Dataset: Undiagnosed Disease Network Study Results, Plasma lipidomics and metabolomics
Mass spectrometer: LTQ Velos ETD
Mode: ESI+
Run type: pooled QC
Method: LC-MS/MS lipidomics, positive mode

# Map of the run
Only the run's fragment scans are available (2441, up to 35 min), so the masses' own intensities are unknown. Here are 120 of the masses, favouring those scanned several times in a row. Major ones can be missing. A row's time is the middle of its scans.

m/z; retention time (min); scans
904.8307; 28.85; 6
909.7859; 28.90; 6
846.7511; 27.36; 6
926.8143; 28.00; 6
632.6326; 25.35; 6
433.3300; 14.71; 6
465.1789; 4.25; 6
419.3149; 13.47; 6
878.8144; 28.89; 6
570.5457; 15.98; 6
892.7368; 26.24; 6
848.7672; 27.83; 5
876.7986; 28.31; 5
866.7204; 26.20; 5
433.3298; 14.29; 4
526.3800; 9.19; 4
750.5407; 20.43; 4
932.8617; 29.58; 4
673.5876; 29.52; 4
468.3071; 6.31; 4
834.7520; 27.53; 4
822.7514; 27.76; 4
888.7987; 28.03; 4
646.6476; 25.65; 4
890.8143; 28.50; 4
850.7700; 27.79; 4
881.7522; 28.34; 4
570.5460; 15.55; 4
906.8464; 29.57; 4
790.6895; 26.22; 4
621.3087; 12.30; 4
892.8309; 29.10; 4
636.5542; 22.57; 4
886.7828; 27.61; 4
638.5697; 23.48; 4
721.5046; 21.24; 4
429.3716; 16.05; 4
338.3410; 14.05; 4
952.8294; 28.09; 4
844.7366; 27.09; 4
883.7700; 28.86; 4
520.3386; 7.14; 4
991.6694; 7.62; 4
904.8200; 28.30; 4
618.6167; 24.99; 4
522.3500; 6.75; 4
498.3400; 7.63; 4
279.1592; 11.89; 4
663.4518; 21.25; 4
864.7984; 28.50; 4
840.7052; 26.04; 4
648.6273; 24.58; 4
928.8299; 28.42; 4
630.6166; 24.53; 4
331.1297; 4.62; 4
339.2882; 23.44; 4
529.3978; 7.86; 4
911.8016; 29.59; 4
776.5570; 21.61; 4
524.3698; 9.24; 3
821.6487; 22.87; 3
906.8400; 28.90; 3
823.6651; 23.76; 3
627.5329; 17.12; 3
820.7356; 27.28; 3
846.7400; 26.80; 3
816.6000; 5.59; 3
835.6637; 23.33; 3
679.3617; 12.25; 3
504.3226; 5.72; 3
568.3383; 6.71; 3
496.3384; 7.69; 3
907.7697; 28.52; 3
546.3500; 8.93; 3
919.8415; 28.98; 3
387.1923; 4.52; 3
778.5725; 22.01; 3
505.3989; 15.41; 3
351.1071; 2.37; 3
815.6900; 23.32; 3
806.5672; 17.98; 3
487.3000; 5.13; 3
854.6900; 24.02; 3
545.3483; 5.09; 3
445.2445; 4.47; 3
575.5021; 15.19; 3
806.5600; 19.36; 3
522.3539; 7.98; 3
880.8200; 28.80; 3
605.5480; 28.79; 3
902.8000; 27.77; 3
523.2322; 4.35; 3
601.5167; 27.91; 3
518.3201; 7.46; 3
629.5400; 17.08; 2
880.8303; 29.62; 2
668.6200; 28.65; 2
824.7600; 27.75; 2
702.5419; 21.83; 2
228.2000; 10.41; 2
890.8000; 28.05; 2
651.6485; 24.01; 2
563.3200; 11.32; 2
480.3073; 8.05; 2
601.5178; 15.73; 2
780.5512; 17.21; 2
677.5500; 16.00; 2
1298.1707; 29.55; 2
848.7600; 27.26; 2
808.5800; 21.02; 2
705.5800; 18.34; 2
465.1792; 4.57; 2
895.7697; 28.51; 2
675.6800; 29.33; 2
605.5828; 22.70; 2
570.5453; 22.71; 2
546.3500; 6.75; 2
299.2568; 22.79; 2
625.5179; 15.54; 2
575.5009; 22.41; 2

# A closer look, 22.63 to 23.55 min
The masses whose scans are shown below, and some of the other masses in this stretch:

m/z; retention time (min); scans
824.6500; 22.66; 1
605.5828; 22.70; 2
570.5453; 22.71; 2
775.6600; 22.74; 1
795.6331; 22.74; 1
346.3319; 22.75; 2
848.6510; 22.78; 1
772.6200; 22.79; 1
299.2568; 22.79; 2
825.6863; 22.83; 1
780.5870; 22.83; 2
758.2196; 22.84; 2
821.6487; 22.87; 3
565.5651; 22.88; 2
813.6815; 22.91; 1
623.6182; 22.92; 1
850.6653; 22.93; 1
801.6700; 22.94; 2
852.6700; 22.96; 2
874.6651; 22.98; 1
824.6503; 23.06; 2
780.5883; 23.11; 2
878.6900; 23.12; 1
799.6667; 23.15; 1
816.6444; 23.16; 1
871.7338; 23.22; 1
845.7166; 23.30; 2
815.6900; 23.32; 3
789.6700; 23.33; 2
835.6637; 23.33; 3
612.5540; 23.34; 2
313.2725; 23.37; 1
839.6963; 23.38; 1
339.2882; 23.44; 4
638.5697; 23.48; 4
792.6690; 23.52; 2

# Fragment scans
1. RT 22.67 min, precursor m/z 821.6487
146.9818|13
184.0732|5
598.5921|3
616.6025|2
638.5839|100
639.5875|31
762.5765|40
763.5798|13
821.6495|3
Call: Ion C46H91N2NaO6P+, likely [M+Na]+ of C46H91N2O6P; structure open. (p = 0.99). Class: Sphingolipids.
Peak assignments: 146.9818 C2H5NaO4P+ | 762.5765 C43H82NNaO6P+ (C3H9N lost) | 821.6495 C46H91N2NaO6P+ (precursor)

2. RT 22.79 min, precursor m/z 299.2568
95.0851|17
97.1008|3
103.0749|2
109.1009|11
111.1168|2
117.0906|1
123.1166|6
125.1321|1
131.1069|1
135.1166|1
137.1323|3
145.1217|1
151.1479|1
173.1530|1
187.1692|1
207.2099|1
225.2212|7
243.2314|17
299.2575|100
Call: Ion formula C18H35O3+; adduct and structure open. (p = 0.99). Class: Glycerolipids.
Peak assignments: 95.0851 C7H11+ | 97.1008 C7H13+ | 103.0749 C5H11O2+ | 109.1009 C8H13+ | 111.1168 C8H15+ | 117.0906 C6H13O2+ | 123.1166 C9H15+ | 125.1321 C9H17+ | 137.1323 C10H17+ | 151.1479 C11H19+ | 187.1692 C11H23O2+ | 207.2099 C15H27+ (C3H8O3 lost) | 225.2212 C15H29O+ (C3H6O2 lost) | 243.2314 C15H31O2+ (C3H4O lost) | 299.2575 C18H35O3+ (precursor)

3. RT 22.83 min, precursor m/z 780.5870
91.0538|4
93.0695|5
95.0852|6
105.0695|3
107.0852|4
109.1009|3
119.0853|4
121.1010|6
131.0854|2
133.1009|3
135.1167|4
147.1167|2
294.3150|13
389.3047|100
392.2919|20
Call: Ion formula C45H83NO7P+; adduct and structure open. (p = 1.00). Class: Glycerophospholipids.
Peak assignments: 93.0695 C7H9+ | 95.0852 C7H11+ | 121.1010 C9H13+ | 294.3150 C20H40N+ | 389.3047 C25H41O3+ | 392.2919 C20H43NO4P+

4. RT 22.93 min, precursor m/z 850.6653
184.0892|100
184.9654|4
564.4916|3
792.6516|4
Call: Tentatively the lipid PC 42:3 (C50H94NO8P, [M+H-H2O]+). A better scan would help confirm this. (p = 0.67)

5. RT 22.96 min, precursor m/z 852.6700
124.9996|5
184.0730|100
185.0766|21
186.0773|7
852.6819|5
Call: Likely the lipid PC O-42:5 (C50H92NO7P, [M+H]+). What was isolated is the M+2 isotope of that ion. (p = 0.71)

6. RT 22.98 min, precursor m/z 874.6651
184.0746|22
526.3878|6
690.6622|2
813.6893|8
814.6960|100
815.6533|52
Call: Best ion formula, uncertain: C52H93NO7P+. A better scan would help confirm this.

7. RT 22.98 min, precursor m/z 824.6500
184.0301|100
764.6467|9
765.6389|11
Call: Best ion formula, uncertain: C48H91NO7P+. A better scan would help confirm this. (p = 0.70).
Peak assignments: 765.6389 C46H88NO5P+•

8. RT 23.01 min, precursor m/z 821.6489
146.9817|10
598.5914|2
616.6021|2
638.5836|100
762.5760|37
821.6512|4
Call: Ion C46H91N2NaO6P+, likely [M+Na]+ of C46H91N2O6P; structure open. (p = 0.99). Class: Sphingolipids.
Peak assignments: 146.9817 C2H5NaO4P+ | 762.5760 C43H82NNaO6P+ (C3H9N lost) | 821.6512 C46H91N2NaO6P+ (precursor)

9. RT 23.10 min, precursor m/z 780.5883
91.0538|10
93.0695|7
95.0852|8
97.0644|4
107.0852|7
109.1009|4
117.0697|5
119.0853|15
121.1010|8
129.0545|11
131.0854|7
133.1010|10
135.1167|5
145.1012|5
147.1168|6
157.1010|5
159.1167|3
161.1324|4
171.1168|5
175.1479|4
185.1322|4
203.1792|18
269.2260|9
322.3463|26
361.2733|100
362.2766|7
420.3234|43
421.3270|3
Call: Ion formula C45H83NO7P+; adduct and structure open. (p = 1.00). Class: Glycerophospholipids.
Peak assignments: 91.0538 C7H7+ | 93.0695 C7H9+ | 95.0852 C7H11+ | 107.0852 C8H11+ | 109.1009 C8H13+ | 117.0697 C9H9+ | 119.0853 C9H11+ | 121.1010 C9H13+ | 129.0545 C6H9O3+ | 131.0854 C10H11+ | 133.1010 C10H13+ | 135.1167 C10H15+ | 145.1012 C11H13+ | 147.1168 C11H15+ | 157.1010 C12H13+ | 161.1324 C12H17+ | 171.1168 C13H15+ | 175.1479 C13H19+ | 203.1792 C15H23+ | 269.2260 C20H29+ | 322.3463 C22H44N+ | 361.2733 C23H37O3+ | 420.3234 C22H47NO4P+

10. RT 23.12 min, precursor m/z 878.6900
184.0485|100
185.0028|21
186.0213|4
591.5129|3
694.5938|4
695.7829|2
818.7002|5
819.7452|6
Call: Tentatively the lipid PC O-44:6 (C52H94NO7P, [M+H]+). What was isolated is the M+2 isotope of that ion. (p = 0.53)

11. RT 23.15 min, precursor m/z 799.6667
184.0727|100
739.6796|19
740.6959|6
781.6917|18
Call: Fragments are those of a sphingomyelin. Mass fits SM 41:2;O2, C46H91N2O6P, as [M+H]+. Only the total of carbons and double bonds is known.
Peak assignments: 184.0727 C5H15NO4P+

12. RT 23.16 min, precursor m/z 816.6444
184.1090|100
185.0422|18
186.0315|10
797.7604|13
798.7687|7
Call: Ion C46H91NO8P+, likely [M+H]+ of C46H90NO8P; structure open. (p = 0.72).
Peak assignments: 184.1090 C6H19NO3P+ | 186.0315 C7H9NO3P+

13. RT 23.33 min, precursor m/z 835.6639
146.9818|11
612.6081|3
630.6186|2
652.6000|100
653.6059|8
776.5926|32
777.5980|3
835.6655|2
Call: Lipid SM 42:2;O2 (C47H93N2O6P, [M+Na]+); chains and positions are not fixed. (p = 0.94).
Peak assignments: 146.9818 C2H5NaO4P+ | 776.5926 C44H84NNaO6P+ (C3H9N lost) | 835.6655 C47H93N2NaO6P+ (precursor)

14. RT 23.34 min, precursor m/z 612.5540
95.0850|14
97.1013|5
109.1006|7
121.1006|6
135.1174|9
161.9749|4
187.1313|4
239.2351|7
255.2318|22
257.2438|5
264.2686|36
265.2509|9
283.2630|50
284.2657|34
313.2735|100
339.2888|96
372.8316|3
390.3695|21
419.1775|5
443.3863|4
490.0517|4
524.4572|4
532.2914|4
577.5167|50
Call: Ion formula C37H74NO5+; adduct and structure open. (p = 1.00). Class: Glycerolipids.
Peak assignments: 95.0850 C7H11+ | 97.1013 C7H13+ | 109.1006 C8H13+ | 121.1006 C9H13+ | 135.1174 C10H15+ | 255.2318 C16H31O2+ | 264.2686 C18H34N+ | 283.2630 C18H35O2+ | 313.2735 C19H37O3+ | 339.2888 C21H39O3+ | 577.5167 C37H69O4+ (H2O + NH3 lost)

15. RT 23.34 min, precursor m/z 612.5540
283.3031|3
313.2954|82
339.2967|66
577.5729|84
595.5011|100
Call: Best ion formula, uncertain: C37H74NO5+.

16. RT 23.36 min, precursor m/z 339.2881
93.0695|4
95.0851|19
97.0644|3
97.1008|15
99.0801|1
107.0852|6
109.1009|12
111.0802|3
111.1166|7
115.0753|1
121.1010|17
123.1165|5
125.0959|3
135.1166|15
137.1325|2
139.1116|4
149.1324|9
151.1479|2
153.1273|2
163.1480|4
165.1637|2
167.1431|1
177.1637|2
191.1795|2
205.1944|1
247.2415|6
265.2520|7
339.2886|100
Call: Ion formula C21H39O3+; adduct and structure open. (p = 1.00).
Peak assignments: 93.0695 C7H9+ | 95.0851 C7H11+ | 97.0644 C6H9O+ | 97.1008 C7H13+ | 99.0801 C6H11O+ | 107.0852 C8H11+ | 109.1009 C8H13+ | 111.0802 C7H11O+ | 111.1166 C8H15+ | 115.0753 C6H11O2+ | 121.1010 C9H13+ | 123.1165 C9H15+ | 125.0959 C8H13O+ | 135.1166 C10H15+ | 137.1325 C10H17+ | 139.1116 C9H15O+ | 149.1324 C11H17+ | 151.1479 C11H19+ | 153.1273 C10H17O+ | 163.1480 C12H19+ | 165.1637 C12H21+ | 167.1431 C11H19O+ | 177.1637 C13H21+ | 191.1795 C14H23+ | 205.1944 C15H25+ | 247.2415 C18H31+ (C3H8O3 lost) | 265.2520 C18H33O+ (C3H6O2 lost) | 339.2886 C21H39O3+ (precursor)

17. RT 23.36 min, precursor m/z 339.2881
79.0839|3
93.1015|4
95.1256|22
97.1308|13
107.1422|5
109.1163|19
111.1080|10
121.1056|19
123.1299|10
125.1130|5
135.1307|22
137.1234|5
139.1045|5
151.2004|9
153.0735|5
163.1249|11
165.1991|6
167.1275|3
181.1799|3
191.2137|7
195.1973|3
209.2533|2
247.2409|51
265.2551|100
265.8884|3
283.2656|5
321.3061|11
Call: Best ion formula, uncertain: C21H39O3+.

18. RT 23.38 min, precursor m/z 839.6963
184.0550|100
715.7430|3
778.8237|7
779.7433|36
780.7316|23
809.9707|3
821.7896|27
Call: Best ion formula, uncertain: C49H96N2O6P+. A better scan would help confirm this. Much of the strong signal is not assigned to this ion.

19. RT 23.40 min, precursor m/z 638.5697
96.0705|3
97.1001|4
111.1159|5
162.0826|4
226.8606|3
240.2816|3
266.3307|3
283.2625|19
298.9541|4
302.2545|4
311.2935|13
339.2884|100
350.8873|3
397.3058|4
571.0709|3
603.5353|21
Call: The fragments point to diacylglycerol: DG 18:1_18:1, C39H72O5, [M+NH4]+. Double-bond positions are not determined.
Peak assignments: 111.1159 C8H15+ | 283.2625 C18H35O2+ | 311.2935 C20H39O2+ | 339.2884 C21H39O3+ | 603.5353 C39H71O4+ (H2O + NH3 lost)

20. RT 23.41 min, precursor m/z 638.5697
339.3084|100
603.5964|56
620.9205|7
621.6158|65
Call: Best ion formula, uncertain: C39H76NO5+. A better scan would help confirm this. Much of the strong signal is not assigned to this ion.

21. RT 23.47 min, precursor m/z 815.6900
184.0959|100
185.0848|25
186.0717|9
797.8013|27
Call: Tentatively the lipid SM 42:2;O2 (C47H93N2O6P, [M+H]+). What was isolated is the M+2 isotope of that ion. (p = 0.64)

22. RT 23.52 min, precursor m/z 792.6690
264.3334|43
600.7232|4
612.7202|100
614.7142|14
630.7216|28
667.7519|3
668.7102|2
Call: Ion formula C48H90NO7+; adduct and structure open. A better scan would help confirm this. Much of the strong signal is not assigned to this ion.

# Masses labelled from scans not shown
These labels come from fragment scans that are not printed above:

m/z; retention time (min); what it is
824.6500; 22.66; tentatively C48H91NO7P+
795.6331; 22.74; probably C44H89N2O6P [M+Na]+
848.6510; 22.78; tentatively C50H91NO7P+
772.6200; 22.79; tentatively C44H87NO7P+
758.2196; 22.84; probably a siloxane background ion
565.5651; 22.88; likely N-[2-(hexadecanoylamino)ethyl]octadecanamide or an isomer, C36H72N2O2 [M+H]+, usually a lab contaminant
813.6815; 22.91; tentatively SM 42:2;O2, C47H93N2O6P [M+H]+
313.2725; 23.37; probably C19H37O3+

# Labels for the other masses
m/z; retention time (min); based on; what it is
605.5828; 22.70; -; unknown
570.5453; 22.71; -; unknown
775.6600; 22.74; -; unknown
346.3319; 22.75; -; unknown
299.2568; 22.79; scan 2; C18H35O3+
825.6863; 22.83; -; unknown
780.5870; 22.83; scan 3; C45H83NO7P+
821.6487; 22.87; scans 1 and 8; probably C46H91N2O6P [M+Na]+
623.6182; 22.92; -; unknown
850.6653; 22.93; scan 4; tentatively PC 42:3, C50H94NO8P [M+H-H2O]+
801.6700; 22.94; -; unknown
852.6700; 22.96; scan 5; perhaps an isotope peak of C50H93NO7P+
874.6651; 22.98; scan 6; tentatively C52H93NO7P+
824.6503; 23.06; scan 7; tentatively C48H91NO7P+
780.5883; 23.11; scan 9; C45H83NO7P+
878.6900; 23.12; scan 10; perhaps an isotope peak of C52H95NO7P+
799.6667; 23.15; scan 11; SM 41:2;O2, C46H91N2O6P [M+H]+
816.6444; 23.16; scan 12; probably C46H90NO8P [M+H]+
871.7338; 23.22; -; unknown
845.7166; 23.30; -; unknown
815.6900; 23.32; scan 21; perhaps an isotope peak of C47H94N2O6P+
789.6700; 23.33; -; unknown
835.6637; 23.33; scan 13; SM 42:2;O2, C47H93N2O6P [M+Na]+
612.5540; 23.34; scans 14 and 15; C37H74NO5+
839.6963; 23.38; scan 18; tentatively C49H96N2O6P+ (the spectrum may be mixed)
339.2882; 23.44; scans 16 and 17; C21H39O3+
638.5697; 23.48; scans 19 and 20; DG 18:1_18:1, C39H72O5 [M+NH4]+
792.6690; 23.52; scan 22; probably C48H90NO7+ (the spectrum may be mixed)